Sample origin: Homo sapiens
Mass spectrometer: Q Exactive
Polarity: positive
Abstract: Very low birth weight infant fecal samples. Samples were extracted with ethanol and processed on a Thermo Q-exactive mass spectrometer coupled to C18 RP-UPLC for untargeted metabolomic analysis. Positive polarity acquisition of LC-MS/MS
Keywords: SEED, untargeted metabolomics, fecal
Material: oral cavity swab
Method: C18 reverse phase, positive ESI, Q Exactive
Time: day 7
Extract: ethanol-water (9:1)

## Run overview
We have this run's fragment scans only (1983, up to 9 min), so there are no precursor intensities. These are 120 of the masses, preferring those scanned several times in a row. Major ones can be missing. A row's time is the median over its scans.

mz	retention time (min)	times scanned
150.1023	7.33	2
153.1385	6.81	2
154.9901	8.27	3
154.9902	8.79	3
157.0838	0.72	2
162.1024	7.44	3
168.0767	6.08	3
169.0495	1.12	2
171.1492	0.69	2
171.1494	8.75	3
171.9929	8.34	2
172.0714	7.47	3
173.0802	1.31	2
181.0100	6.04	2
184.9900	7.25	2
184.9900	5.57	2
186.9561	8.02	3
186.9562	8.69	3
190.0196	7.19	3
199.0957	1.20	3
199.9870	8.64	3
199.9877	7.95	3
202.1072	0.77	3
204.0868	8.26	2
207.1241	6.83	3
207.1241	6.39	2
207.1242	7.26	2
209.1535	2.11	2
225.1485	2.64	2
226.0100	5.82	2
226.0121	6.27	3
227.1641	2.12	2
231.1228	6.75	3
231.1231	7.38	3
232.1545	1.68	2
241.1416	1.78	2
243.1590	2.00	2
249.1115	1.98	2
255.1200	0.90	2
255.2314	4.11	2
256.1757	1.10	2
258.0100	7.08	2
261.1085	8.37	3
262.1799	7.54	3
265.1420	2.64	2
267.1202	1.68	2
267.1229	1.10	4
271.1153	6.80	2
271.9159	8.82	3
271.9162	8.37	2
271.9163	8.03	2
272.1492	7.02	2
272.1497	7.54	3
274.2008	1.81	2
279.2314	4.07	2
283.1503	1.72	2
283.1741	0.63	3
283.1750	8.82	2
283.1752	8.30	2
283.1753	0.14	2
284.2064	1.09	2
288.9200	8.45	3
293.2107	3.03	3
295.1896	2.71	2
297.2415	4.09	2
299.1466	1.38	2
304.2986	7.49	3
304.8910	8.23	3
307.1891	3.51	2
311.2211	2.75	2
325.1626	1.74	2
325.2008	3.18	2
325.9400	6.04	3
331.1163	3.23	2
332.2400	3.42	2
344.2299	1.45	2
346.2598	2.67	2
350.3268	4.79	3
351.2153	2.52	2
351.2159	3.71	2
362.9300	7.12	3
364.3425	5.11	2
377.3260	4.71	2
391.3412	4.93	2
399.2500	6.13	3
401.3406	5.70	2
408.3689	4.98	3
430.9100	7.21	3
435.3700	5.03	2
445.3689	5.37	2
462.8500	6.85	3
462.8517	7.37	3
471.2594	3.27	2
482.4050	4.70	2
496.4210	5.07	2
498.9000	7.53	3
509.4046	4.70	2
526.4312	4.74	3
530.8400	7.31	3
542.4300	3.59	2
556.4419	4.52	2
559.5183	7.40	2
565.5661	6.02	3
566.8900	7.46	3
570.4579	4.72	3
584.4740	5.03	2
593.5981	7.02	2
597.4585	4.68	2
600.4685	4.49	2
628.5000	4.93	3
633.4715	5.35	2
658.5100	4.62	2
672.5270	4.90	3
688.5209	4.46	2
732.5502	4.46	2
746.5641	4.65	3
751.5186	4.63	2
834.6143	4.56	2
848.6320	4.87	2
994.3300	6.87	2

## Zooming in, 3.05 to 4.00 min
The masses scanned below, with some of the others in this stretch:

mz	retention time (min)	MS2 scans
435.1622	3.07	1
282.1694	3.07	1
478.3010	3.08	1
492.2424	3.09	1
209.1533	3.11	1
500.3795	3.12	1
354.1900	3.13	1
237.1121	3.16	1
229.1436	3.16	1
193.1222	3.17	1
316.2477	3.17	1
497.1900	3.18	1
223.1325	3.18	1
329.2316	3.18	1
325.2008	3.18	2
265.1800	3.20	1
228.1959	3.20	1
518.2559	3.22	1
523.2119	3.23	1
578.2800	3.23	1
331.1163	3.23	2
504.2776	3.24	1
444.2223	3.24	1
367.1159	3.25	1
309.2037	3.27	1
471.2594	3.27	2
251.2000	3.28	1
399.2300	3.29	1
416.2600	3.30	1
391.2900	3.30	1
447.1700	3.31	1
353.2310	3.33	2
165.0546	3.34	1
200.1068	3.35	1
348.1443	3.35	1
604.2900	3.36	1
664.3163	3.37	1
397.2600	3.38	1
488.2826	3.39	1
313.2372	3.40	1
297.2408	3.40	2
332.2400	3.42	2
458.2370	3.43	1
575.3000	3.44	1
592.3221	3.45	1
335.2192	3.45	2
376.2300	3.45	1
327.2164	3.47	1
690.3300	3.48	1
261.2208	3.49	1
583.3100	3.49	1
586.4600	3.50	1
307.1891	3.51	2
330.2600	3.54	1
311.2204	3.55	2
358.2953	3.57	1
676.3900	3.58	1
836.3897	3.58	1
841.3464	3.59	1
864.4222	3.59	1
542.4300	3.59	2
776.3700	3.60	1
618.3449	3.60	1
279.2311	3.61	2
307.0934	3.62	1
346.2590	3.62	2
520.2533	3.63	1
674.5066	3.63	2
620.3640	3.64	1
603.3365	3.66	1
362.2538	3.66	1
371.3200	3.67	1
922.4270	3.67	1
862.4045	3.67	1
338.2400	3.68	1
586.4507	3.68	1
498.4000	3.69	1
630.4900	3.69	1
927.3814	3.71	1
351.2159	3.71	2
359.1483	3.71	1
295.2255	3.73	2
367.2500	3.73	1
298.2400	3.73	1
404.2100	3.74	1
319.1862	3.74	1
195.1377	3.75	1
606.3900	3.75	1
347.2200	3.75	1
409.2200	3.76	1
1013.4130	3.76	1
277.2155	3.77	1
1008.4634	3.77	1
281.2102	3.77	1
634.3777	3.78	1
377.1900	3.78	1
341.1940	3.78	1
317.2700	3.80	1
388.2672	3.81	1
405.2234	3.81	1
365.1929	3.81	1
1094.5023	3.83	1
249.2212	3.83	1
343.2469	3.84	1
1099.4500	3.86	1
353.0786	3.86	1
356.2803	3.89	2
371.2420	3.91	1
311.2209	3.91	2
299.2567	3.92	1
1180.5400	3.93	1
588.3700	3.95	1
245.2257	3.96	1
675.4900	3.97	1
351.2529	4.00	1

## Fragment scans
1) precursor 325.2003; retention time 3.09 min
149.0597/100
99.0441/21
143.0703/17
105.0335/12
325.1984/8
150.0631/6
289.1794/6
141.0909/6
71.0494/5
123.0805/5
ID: Ion formula C18H29O5+; adduct and structure open. Class: Benzene and substituted derivatives.
Peak formulas, by exact mass: 325.1984 precursor | 289.1794 C18H25O3+ | 149.0597 C9H9O2+ | 143.0703 C7H11O3+ | 141.0909 C8H13O2+ | 123.0805 C8H11O+ | 105.0335 C7H5O+ | 99.0441 C5H7O2+ | 71.0494 C4H7O+

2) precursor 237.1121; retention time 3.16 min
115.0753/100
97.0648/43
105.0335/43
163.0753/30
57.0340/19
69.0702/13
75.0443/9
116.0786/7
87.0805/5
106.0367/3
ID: C13H17O4+; most likely C13H16O4 as [M+H]+. No structure assigned.
Peak formulas, by exact mass: 163.0753 C10H11O2+ | 115.0753 C6H11O2+ | 105.0335 C7H5O+ | 97.0648 C6H9O+ | 87.0805 C5H11O+ | 75.0443 C3H7O2+ | 69.0702 C5H9+ | 57.0340 C3H5O+

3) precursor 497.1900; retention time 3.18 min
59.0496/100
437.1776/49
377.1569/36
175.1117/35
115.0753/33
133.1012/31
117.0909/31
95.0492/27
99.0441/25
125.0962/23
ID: By mass alone: 133.1012 C10H13+, 59.0496 C3H7O+. Formula: undetermined. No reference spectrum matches.

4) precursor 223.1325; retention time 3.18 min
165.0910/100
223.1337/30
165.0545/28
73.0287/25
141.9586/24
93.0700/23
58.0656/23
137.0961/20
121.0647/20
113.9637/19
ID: C13H19O3+; most likely C13H18O3 as [M+H]+. No structure assigned.
Peak formulas, by exact mass: 223.1337 precursor | 165.0910 C10H13O2+ | 165.0545 C9H9O3+ | 137.0961 C9H13O+ | 121.0647 C8H9O+ | 93.0700 C7H9+ | 73.0287 C3H5O2+

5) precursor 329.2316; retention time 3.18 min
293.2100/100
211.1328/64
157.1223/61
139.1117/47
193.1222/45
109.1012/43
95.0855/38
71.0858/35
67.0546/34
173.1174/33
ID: C18H33O5+; most likely C18H32O5 as [M+H]+. No structure assigned.
Peak formulas, by exact mass: 293.2100 C18H29O3+ | 211.1328 C12H19O3+ | 173.1174 C9H17O3+ | 157.1223 C9H17O2+ | 139.1117 C9H15O+ | 109.1012 C8H13+ | 95.0855 C7H11+ | 71.0858 C5H11+ | 67.0546 C5H7+

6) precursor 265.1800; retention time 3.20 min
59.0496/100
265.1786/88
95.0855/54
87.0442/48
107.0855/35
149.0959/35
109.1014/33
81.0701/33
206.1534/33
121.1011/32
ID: Ion formula C16H25O3+; adduct and structure open.
Peak formulas, by exact mass: 265.1786 precursor | 149.0959 C10H13O+ | 121.1011 C9H13+ | 109.1014 C8H13+ | 107.0855 C8H11+ | 95.0855 C7H11+ | 87.0442 C4H7O2+ | 81.0701 C6H9+ | 59.0496 C3H7O+

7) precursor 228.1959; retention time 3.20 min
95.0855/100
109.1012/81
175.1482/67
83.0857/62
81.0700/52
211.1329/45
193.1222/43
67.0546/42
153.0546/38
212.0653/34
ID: Ion formula C13H26NO2+; adduct and structure open.
Peak formulas, by exact mass: 175.1482 C13H19+ | 109.1012 C8H13+ | 95.0855 C7H11+ | 83.0857 C6H11+ | 81.0700 C6H9+ | 67.0546 C5H7+

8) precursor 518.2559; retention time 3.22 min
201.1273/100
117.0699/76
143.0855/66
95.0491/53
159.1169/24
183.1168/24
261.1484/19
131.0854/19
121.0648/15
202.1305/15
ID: C24H40NO11+; most likely C24H36O11 as [M+NH4]+. No structure assigned.
Peak formulas, by exact mass: 261.1484 C16H21O3+ | 201.1273 C14H17O+ | 183.1168 C14H15+ | 159.1169 C12H15+ | 143.0855 C11H11+ | 131.0854 C10H11+ | 121.0648 C8H9O+ | 117.0699 C9H9+ | 95.0491 C6H7O+

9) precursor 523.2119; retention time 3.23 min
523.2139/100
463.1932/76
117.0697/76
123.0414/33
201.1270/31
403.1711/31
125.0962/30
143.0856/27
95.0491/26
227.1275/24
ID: Appears at about the same time as scan 8, and the two masses fit one molecule, C24H36O11, as [M+NH4]+ there and [M+Na]+ here. The ion is then C24H36NaO11+.
Peak formulas, by exact mass: 523.2139 precursor | 463.1932 C22H32NaO9+ | 403.1711 C20H28NaO7+ | 227.1275 C12H19O4+ | 201.1270 C14H17O+ | 143.0856 C11H11+ | 125.0962 C8H13O+ | 123.0414 C5H8NaO2+ | 117.0697 C9H9+ | 95.0491 C6H7O+

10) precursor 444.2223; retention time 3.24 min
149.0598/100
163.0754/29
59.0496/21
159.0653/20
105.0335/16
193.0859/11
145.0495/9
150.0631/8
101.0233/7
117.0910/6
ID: C21H34NO9+; most likely C21H30O9 as [M+NH4]+. No structure assigned. Class: Benzene and substituted derivatives.
Peak formulas, by exact mass: 193.0859 C11H13O3+ | 163.0754 C10H11O2+ | 159.0653 C7H11O4+ | 149.0598 C9H9O2+ | 145.0495 C6H9O4+ | 117.0910 C6H13O2+ | 105.0335 C7H5O+ | 101.0233 C4H5O3+ | 59.0496 C3H7O+

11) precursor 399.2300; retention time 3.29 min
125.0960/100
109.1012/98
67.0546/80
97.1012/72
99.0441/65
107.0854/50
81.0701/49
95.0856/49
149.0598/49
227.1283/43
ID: By mass alone: 109.1012 C8H13+, 107.0854 C8H11+, 97.1012 C7H13+, 95.0856 C7H11+, 81.0701 C6H9+, 67.0546 C5H7+. Formula candidates: C20H35N2O4S+, score 0.15. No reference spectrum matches.

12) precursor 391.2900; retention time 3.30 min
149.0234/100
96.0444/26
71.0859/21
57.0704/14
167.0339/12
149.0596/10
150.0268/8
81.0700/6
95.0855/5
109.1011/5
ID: By mass alone: 109.1011 C8H13+, 95.0855 C7H11+, 81.0700 C6H9+, 71.0859 C5H11+, 57.0704 C4H9+. Formula: undetermined. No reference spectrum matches.

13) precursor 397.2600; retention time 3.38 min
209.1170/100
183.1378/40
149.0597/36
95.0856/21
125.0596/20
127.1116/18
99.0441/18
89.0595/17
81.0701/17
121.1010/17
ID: C22H37O6+; most likely C22H36O6 as [M+H]+. No structure assigned.
Peak formulas, by exact mass: 209.1170 C12H17O3+ | 183.1378 C11H19O2+ | 149.0597 C9H9O2+ | 127.1116 C8H15O+ | 125.0596 C7H9O2+ | 121.1010 C9H13+ | 99.0441 C5H7O2+ | 95.0856 C7H11+ | 81.0701 C6H9+

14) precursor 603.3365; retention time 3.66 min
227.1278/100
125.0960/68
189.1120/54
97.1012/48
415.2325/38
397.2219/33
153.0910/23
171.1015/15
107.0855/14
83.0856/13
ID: Best ion formula, uncertain: C30H51O12+.
Peak formulas, by exact mass: 415.2325 C21H35O8+ | 397.2219 C21H33O7+ | 227.1278 C12H19O4+ | 189.1120 C9H17O4+ | 171.1015 C9H15O3+ | 153.0910 C9H13O2+ | 125.0960 C8H13O+ | 107.0855 C8H11+ | 97.1012 C7H13+ | 83.0856 C6H11+

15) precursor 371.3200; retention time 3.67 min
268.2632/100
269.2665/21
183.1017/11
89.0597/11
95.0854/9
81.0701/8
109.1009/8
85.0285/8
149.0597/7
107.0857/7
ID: By mass alone: 109.1009 C8H13+, 107.0857 C8H11+, 95.0854 C7H11+, 89.0597 C4H9O2+, 85.0285 C4H5O2+, 81.0701 C6H9+. Formula: undetermined. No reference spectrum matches.

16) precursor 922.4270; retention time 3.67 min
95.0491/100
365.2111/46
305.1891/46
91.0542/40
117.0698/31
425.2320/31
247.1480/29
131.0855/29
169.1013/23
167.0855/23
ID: By mass alone: 169.1013 C13H13+, 131.0855 C10H11+, 117.0698 C9H9+, 91.0542 C7H7+. Formula: undetermined. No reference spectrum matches.

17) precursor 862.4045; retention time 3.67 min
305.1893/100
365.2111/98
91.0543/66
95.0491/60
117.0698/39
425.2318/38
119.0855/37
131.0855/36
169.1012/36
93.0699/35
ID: By mass alone: 169.1012 C13H13+, 131.0855 C10H11+, 119.0855 C9H11+, 117.0698 C9H9+, 93.0699 C7H9+, 91.0543 C7H7+. Formula: undetermined. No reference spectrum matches.

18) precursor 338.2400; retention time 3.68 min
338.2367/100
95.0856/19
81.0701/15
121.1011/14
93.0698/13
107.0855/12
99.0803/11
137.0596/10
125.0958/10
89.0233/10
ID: By mass alone: 121.1011 C9H13+, 107.0855 C8H11+, 95.0856 C7H11+, 93.0698 C7H9+, 89.0233 C3H5O3+, 81.0701 C6H9+. Formula: undetermined. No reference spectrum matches.

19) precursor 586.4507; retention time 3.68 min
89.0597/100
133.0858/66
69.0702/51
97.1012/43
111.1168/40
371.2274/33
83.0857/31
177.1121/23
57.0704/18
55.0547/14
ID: C29H64NO10+; most likely C29H60O10 as [M+NH4]+. No structure assigned.
Chance of each structure for C29H60O10 [M+NH4]+: CCCCCCCCCCCC(O)COCCOCCOCCOCCOCCOCCOCCOCCO (in silico), p=0.11 | CCCCCCCCCCCOCCOCCOCCOCCOCCOCCOCCOCCOCCO, p=0.05 | something else, p=0.84
Peak formulas, by exact mass: 371.2274 C16H35O9+ | 177.1121 C8H17O4+ | 133.0858 C6H13O3+ | 111.1168 C8H15+ | 97.1012 C7H13+ | 89.0597 C4H9O2+ | 83.0857 C6H11+ | 69.0702 C5H9+ | 57.0704 C4H9+ | 55.0547 C4H7+

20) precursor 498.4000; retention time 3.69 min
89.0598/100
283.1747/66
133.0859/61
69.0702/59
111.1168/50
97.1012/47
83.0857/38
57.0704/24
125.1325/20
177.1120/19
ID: C25H56NO8+; most likely C25H52O8 as [M+NH4]+. No structure assigned.
Chance of each structure for C25H52O8 [M+NH4]+: CCCCCCCCCCCC(O)COCCOCCOCCOCCOCCOCCO (in silico), p=0.10 | CCCCCCCCCCCOCCOCCOCCOCCOCCOCCOCCO, p=0.04 | something else, p=0.86
Peak formulas, by exact mass: 283.1747 C12H27O7+ | 177.1120 C8H17O4+ | 133.0859 C6H13O3+ | 125.1325 C9H17+ | 111.1168 C8H15+ | 97.1012 C7H13+ | 89.0598 C4H9O2+ | 83.0857 C6H11+ | 69.0702 C5H9+ | 57.0704 C4H9+

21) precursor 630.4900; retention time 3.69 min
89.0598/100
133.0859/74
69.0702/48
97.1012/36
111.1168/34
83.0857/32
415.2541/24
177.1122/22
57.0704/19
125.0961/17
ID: By mass alone: 111.1168 C8H15+, 97.1012 C7H13+, 89.0598 C4H9O2+, 83.0857 C6H11+, 69.0702 C5H9+, 57.0704 C4H9+. Formula candidates: C35H68NO8+, score 0.19. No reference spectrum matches.

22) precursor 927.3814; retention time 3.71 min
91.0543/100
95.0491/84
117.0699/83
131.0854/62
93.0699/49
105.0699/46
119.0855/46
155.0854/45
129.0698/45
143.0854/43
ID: By mass alone: 155.0854 C12H11+, 143.0854 C11H11+, 131.0854 C10H11+, 129.0698 C10H9+, 119.0855 C9H11+, 117.0699 C9H9+, 105.0699 C8H9+, 93.0699 C7H9+, 91.0543 C7H7+. Formula: undetermined. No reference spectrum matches.

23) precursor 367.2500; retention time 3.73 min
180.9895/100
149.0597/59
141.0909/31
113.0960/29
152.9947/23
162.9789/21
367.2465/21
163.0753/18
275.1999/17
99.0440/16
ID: C21H35O5+; most likely C21H34O5 as [M+H]+. No structure assigned. A better scan would help confirm this.
Peak formulas, by exact mass: 367.2465 precursor | 275.1999 C18H27O2+ | 163.0753 C10H11O2+ | 149.0597 C9H9O2+ | 141.0909 C8H13O2+ | 113.0960 C7H13O+ | 99.0440 C5H7O2+

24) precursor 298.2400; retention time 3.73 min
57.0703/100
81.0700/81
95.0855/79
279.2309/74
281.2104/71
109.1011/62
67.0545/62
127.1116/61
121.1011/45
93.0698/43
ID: By mass alone: 95.0855 C7H11+, 93.0698 C7H9+, 81.0700 C6H9+, 67.0545 C5H7+, 57.0703 C4H9+. Formula: undetermined. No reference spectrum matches.

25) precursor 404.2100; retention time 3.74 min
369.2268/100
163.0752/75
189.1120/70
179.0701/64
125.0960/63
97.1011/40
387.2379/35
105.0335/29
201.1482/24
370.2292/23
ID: By mass alone: 97.1011 C7H13+. Formula: undetermined. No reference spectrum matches.

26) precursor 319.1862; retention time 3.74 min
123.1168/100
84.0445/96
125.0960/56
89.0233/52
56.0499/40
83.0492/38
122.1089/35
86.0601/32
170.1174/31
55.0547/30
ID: C14H27N2O6+; most likely C14H23NO6 as [M+NH4]+. No structure assigned. Another ion of the same compound would help confirm this.
Peak formulas, by exact mass: 170.1174 C9H16NO2+ | 125.0960 C8H13O+ | 123.1168 C9H15+ | 89.0233 C3H5O3+ | 86.0601 C4H8NO+ | 84.0445 C4H6NO+ | 83.0492 C5H7O+ | 56.0499 C3H6N+ | 55.0547 C4H7+

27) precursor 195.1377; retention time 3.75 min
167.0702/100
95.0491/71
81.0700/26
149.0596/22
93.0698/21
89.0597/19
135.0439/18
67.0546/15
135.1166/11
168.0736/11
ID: Ion formula C12H19O2+; adduct and structure open.
Peak formulas, by exact mass: 135.1166 C10H15+ | 95.0491 C6H7O+ | 93.0698 C7H9+ | 81.0700 C6H9+ | 67.0546 C5H7+

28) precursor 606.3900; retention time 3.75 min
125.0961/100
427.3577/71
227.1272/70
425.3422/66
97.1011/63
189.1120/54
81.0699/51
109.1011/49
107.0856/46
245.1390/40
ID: By mass alone: 109.1011 C8H13+, 107.0856 C8H11+, 97.1011 C7H13+, 81.0699 C6H9+. Formula candidates: C34H57NO6P+, score 0.24. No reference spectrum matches.

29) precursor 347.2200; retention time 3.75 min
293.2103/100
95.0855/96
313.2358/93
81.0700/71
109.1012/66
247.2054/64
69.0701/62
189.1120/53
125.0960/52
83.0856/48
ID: C19H32NaO4+; most likely C19H32O4 as [M+Na]+. No structure assigned. A better scan would help confirm this.
Peak formulas, by exact mass: 247.2054 C17H27O+ | 189.1120 C9H17O4+ | 125.0960 C8H13O+ | 109.1012 C8H13+ | 95.0855 C7H11+ | 83.0856 C6H11+ | 81.0700 C6H9+ | 69.0701 C5H9+

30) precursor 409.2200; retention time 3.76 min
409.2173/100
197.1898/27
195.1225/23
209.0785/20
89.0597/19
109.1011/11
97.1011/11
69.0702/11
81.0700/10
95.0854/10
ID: By mass alone: 109.1011 C8H13+, 97.1011 C7H13+, 95.0854 C7H11+, 89.0597 C4H9O2+, 81.0700 C6H9+, 69.0702 C5H9+. Formula: undetermined. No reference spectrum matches.

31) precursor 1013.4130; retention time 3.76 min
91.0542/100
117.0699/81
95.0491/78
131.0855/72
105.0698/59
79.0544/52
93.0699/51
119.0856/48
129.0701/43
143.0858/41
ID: By mass alone: 143.0858 C11H11+, 131.0855 C10H11+, 129.0701 C10H9+, 119.0856 C9H11+, 117.0699 C9H9+, 105.0698 C8H9+, 93.0699 C7H9+, 91.0542 C7H7+, 79.0544 C6H7+. Formula: undetermined. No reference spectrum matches.

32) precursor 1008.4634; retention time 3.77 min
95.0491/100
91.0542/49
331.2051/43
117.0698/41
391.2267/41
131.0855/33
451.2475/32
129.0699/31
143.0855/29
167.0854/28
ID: By mass alone: 143.0855 C11H11+, 131.0855 C10H11+, 129.0699 C10H9+, 117.0698 C9H9+, 91.0542 C7H7+. Formula: undetermined. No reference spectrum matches.

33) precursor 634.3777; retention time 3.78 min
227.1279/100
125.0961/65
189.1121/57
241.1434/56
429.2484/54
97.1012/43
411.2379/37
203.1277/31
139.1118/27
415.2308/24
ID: Best ion formula, uncertain: C31H56NO12+.
Peak formulas, by exact mass: 429.2484 C22H37O8+ | 415.2308 C21H35O8+ | 411.2379 C22H35O7+ | 241.1434 C13H21O4+ | 227.1279 C12H19O4+ | 203.1277 C10H19O4+ | 189.1121 C9H17O4+ | 139.1118 C9H15O+ | 125.0961 C8H13O+ | 97.1012 C7H13+

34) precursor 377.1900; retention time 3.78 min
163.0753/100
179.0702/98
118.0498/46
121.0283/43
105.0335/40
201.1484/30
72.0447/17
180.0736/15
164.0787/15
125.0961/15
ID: By mass alone: 118.0498 C4H8NO3+, 72.0447 C3H6NO+. Formula: undetermined. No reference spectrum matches.

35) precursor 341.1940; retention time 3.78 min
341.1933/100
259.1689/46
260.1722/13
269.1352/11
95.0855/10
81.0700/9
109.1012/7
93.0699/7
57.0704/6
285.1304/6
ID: Precursor loses C4H8 to 285.1304. By mass alone: 109.1012 C8H13+, 95.0855 C7H11+, 93.0699 C7H9+, 81.0700 C6H9+, 57.0704 C4H9+. Formula candidates: C18H29O6+, score 0.12. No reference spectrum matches.

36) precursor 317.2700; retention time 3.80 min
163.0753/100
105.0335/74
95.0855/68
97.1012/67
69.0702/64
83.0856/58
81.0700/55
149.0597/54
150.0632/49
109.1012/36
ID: C18H37O4+; most likely C18H36O4 as [M+H]+. No structure assigned.
Peak formulas, by exact mass: 109.1012 C8H13+ | 97.1012 C7H13+ | 95.0855 C7H11+ | 83.0856 C6H11+ | 81.0700 C6H9+ | 69.0702 C5H9+

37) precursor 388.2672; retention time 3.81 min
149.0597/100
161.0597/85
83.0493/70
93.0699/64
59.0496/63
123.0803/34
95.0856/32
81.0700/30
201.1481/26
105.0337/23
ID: C20H38NO6+; most likely C20H34O6 as [M+NH4]+. No structure assigned.
Peak formulas, by exact mass: 201.1481 C11H21O3+ | 161.0597 C10H9O2+ | 149.0597 C9H9O2+ | 123.0803 C8H11O+ | 105.0337 C7H5O+ | 95.0856 C7H11+ | 93.0699 C7H9+ | 83.0493 C5H7O+ | 81.0700 C6H9+ | 59.0496 C3H7O+

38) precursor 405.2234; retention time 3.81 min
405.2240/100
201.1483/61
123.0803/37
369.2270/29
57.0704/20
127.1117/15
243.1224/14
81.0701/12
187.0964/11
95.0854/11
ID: By mass alone: 95.0854 C7H11+, 81.0701 C6H9+, 57.0704 C4H9+. Formula candidates: C21H34NaO6+, score 0.08. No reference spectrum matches.

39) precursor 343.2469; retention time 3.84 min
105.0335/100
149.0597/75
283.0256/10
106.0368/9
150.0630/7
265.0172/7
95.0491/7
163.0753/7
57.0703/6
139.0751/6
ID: Ion formula C19H35O5+; adduct and structure open. A better scan would help confirm this.
Peak formulas, by exact mass: 163.0753 C10H11O2+ | 149.0597 C9H9O2+ | 139.0751 C8H11O2+ | 105.0335 C7H5O+ | 95.0491 C6H7O+ | 57.0703 C4H9+

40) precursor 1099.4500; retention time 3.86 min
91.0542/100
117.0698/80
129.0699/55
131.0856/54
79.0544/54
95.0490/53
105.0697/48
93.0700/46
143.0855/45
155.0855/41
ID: By mass alone: 155.0855 C12H11+, 143.0855 C11H11+, 131.0856 C10H11+, 129.0699 C10H9+, 117.0698 C9H9+, 105.0697 C8H9+, 93.0700 C7H9+, 91.0542 C7H7+, 79.0544 C6H7+. Formula: undetermined. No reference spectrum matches.

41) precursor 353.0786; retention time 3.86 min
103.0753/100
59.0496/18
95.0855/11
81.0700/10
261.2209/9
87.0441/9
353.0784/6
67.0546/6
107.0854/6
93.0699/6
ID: Tentatively Diethylene glycol dibenzoate, O=C(OCCOCCOC(=O)c1ccccc1)c1ccccc1 (C18H18O5, [M+K]+). Another ion of the same compound would help confirm this.
Peak formulas, by exact mass: 353.0784 precursor | 107.0854 C8H11+ | 103.0753 C5H11O2+ | 95.0855 C7H11+ | 93.0699 C7H9+ | 87.0441 C4H7O2+ | 81.0700 C6H9+ | 67.0546 C5H7+ | 59.0496 C3H7O+

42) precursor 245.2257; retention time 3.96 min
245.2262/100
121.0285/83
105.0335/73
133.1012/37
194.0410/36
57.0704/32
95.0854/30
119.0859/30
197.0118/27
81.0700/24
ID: Ion formula C18H29+; adduct and structure open.
Peak formulas, by exact mass: 245.2262 precursor | 133.1012 C10H13+ | 119.0859 C9H11+ | 95.0854 C7H11+ | 81.0700 C6H9+ | 57.0704 C4H9+

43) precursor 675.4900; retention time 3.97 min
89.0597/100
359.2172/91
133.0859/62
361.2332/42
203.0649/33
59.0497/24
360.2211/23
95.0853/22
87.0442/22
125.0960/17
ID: By mass alone: 95.0853 C7H11+, 89.0597 C4H9O2+, 87.0442 C4H7O2+, 59.0497 C3H7O+. Formula: undetermined. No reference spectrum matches.

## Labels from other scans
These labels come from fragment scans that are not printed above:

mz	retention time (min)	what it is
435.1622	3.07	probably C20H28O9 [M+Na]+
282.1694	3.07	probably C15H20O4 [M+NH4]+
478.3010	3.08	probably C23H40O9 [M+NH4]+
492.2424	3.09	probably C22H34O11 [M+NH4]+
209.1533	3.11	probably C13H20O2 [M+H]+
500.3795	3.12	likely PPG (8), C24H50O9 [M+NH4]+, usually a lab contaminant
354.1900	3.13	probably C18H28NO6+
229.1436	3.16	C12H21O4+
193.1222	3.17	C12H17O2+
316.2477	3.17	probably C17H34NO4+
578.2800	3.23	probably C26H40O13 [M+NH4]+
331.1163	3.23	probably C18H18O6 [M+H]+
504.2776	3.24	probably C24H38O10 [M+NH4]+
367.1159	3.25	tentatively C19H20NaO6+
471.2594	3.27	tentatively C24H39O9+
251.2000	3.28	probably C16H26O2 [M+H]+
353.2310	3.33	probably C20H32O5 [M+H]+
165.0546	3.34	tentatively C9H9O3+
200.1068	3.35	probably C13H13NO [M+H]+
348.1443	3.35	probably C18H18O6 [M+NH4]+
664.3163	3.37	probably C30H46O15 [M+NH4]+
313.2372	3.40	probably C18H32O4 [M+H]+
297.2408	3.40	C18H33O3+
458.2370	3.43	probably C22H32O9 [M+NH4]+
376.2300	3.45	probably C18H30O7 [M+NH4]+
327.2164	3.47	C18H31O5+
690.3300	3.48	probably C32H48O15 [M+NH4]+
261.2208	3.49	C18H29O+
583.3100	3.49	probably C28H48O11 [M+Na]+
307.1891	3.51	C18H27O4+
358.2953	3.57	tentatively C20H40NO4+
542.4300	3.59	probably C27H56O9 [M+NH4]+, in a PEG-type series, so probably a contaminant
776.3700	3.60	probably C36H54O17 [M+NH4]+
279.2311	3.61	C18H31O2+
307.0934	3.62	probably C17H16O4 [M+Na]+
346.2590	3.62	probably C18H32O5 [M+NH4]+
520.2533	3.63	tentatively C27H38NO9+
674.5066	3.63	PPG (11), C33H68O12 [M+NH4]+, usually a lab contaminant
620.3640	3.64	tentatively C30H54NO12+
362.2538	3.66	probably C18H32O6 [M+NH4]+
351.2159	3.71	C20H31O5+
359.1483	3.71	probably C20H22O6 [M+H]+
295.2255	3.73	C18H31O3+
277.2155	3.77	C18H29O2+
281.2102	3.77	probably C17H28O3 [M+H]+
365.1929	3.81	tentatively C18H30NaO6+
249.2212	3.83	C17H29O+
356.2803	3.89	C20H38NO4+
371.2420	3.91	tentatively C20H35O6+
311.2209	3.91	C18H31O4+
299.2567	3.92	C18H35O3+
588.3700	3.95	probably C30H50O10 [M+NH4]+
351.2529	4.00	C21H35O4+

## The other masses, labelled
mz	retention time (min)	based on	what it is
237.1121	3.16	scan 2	probably C13H16O4 [M+H]+
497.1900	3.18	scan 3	unknown
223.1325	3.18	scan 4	probably C13H18O3 [M+H]+
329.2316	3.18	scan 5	probably C18H32O5 [M+H]+
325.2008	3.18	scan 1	C18H29O5+
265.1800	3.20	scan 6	C16H25O3+
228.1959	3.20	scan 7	C13H26NO2+
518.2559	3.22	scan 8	probably C24H36O11 [M+NH4]+
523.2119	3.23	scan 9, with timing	probably [M+Na]+ of the molecule that gives 518.2559 (C24H36O11)
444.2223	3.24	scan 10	probably C21H30O9 [M+NH4]+
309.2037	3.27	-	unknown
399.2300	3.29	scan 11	unknown
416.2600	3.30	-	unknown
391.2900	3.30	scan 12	unknown
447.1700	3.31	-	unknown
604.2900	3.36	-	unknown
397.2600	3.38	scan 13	probably C22H36O6 [M+H]+
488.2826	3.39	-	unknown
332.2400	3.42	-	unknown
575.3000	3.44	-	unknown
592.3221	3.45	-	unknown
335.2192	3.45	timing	probably [M+Na]+ of the molecule that gives 313.2372 (C18H32O4)
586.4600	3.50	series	likely an ethoxylated polymer, in a series 44.026 Da apart in neutral mass
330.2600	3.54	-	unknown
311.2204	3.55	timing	probably [M+H-H2O]+ of the molecule that gives 346.2590 (C18H32O5)
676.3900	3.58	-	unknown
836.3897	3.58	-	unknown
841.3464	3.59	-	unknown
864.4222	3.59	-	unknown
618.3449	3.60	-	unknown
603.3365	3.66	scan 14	tentatively C30H51O12+
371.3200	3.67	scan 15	unknown
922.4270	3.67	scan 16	unknown
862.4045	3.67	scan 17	unknown
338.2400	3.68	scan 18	unknown
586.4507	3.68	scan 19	probably C29H60O10 [M+NH4]+
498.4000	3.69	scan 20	probably C25H52O8 [M+NH4]+, in a PEG-type series, so probably a contaminant
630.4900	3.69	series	likely an ethoxylated polymer, in a series 44.026 Da apart in neutral mass
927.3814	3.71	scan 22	unknown
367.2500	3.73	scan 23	probably C21H34O5 [M+H]+
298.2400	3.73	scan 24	unknown
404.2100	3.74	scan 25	unknown
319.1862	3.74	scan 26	probably C14H23NO6 [M+NH4]+
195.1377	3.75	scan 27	C12H19O2+
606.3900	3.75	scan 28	unknown
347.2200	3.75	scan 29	probably C19H32O4 [M+Na]+
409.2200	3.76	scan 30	unknown
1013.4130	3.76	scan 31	unknown
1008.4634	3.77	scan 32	unknown
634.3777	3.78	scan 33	tentatively C31H56NO12+
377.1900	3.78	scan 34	unknown
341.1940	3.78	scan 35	unknown
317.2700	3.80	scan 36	probably C18H36O4 [M+H]+
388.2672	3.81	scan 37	probably C20H34O6 [M+NH4]+
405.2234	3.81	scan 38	unknown
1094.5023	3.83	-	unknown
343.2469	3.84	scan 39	probably C19H35O5+
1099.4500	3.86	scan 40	unknown
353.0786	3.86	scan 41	tentatively Diethylene glycol dibenzoate, C18H18O5 [M+K]+, usually a lab contaminant
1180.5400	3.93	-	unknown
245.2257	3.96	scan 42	C18H29+
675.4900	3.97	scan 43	unknown

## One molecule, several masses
- At 3.22 min, 2 masses probably come from one molecule, C24H36O11: 518.2559 [M+NH4]+ and 523.2119 [M+Na]+.
- At 3.40 min, 2 masses probably come from one molecule, C18H32O4: 313.2372 [M+H]+ and 335.2192 [M+Na]+.
- At 3.62 min, 2 masses probably come from one molecule, C18H32O5: 346.2590 [M+NH4]+ and 311.2204 [M+H-H2O]+.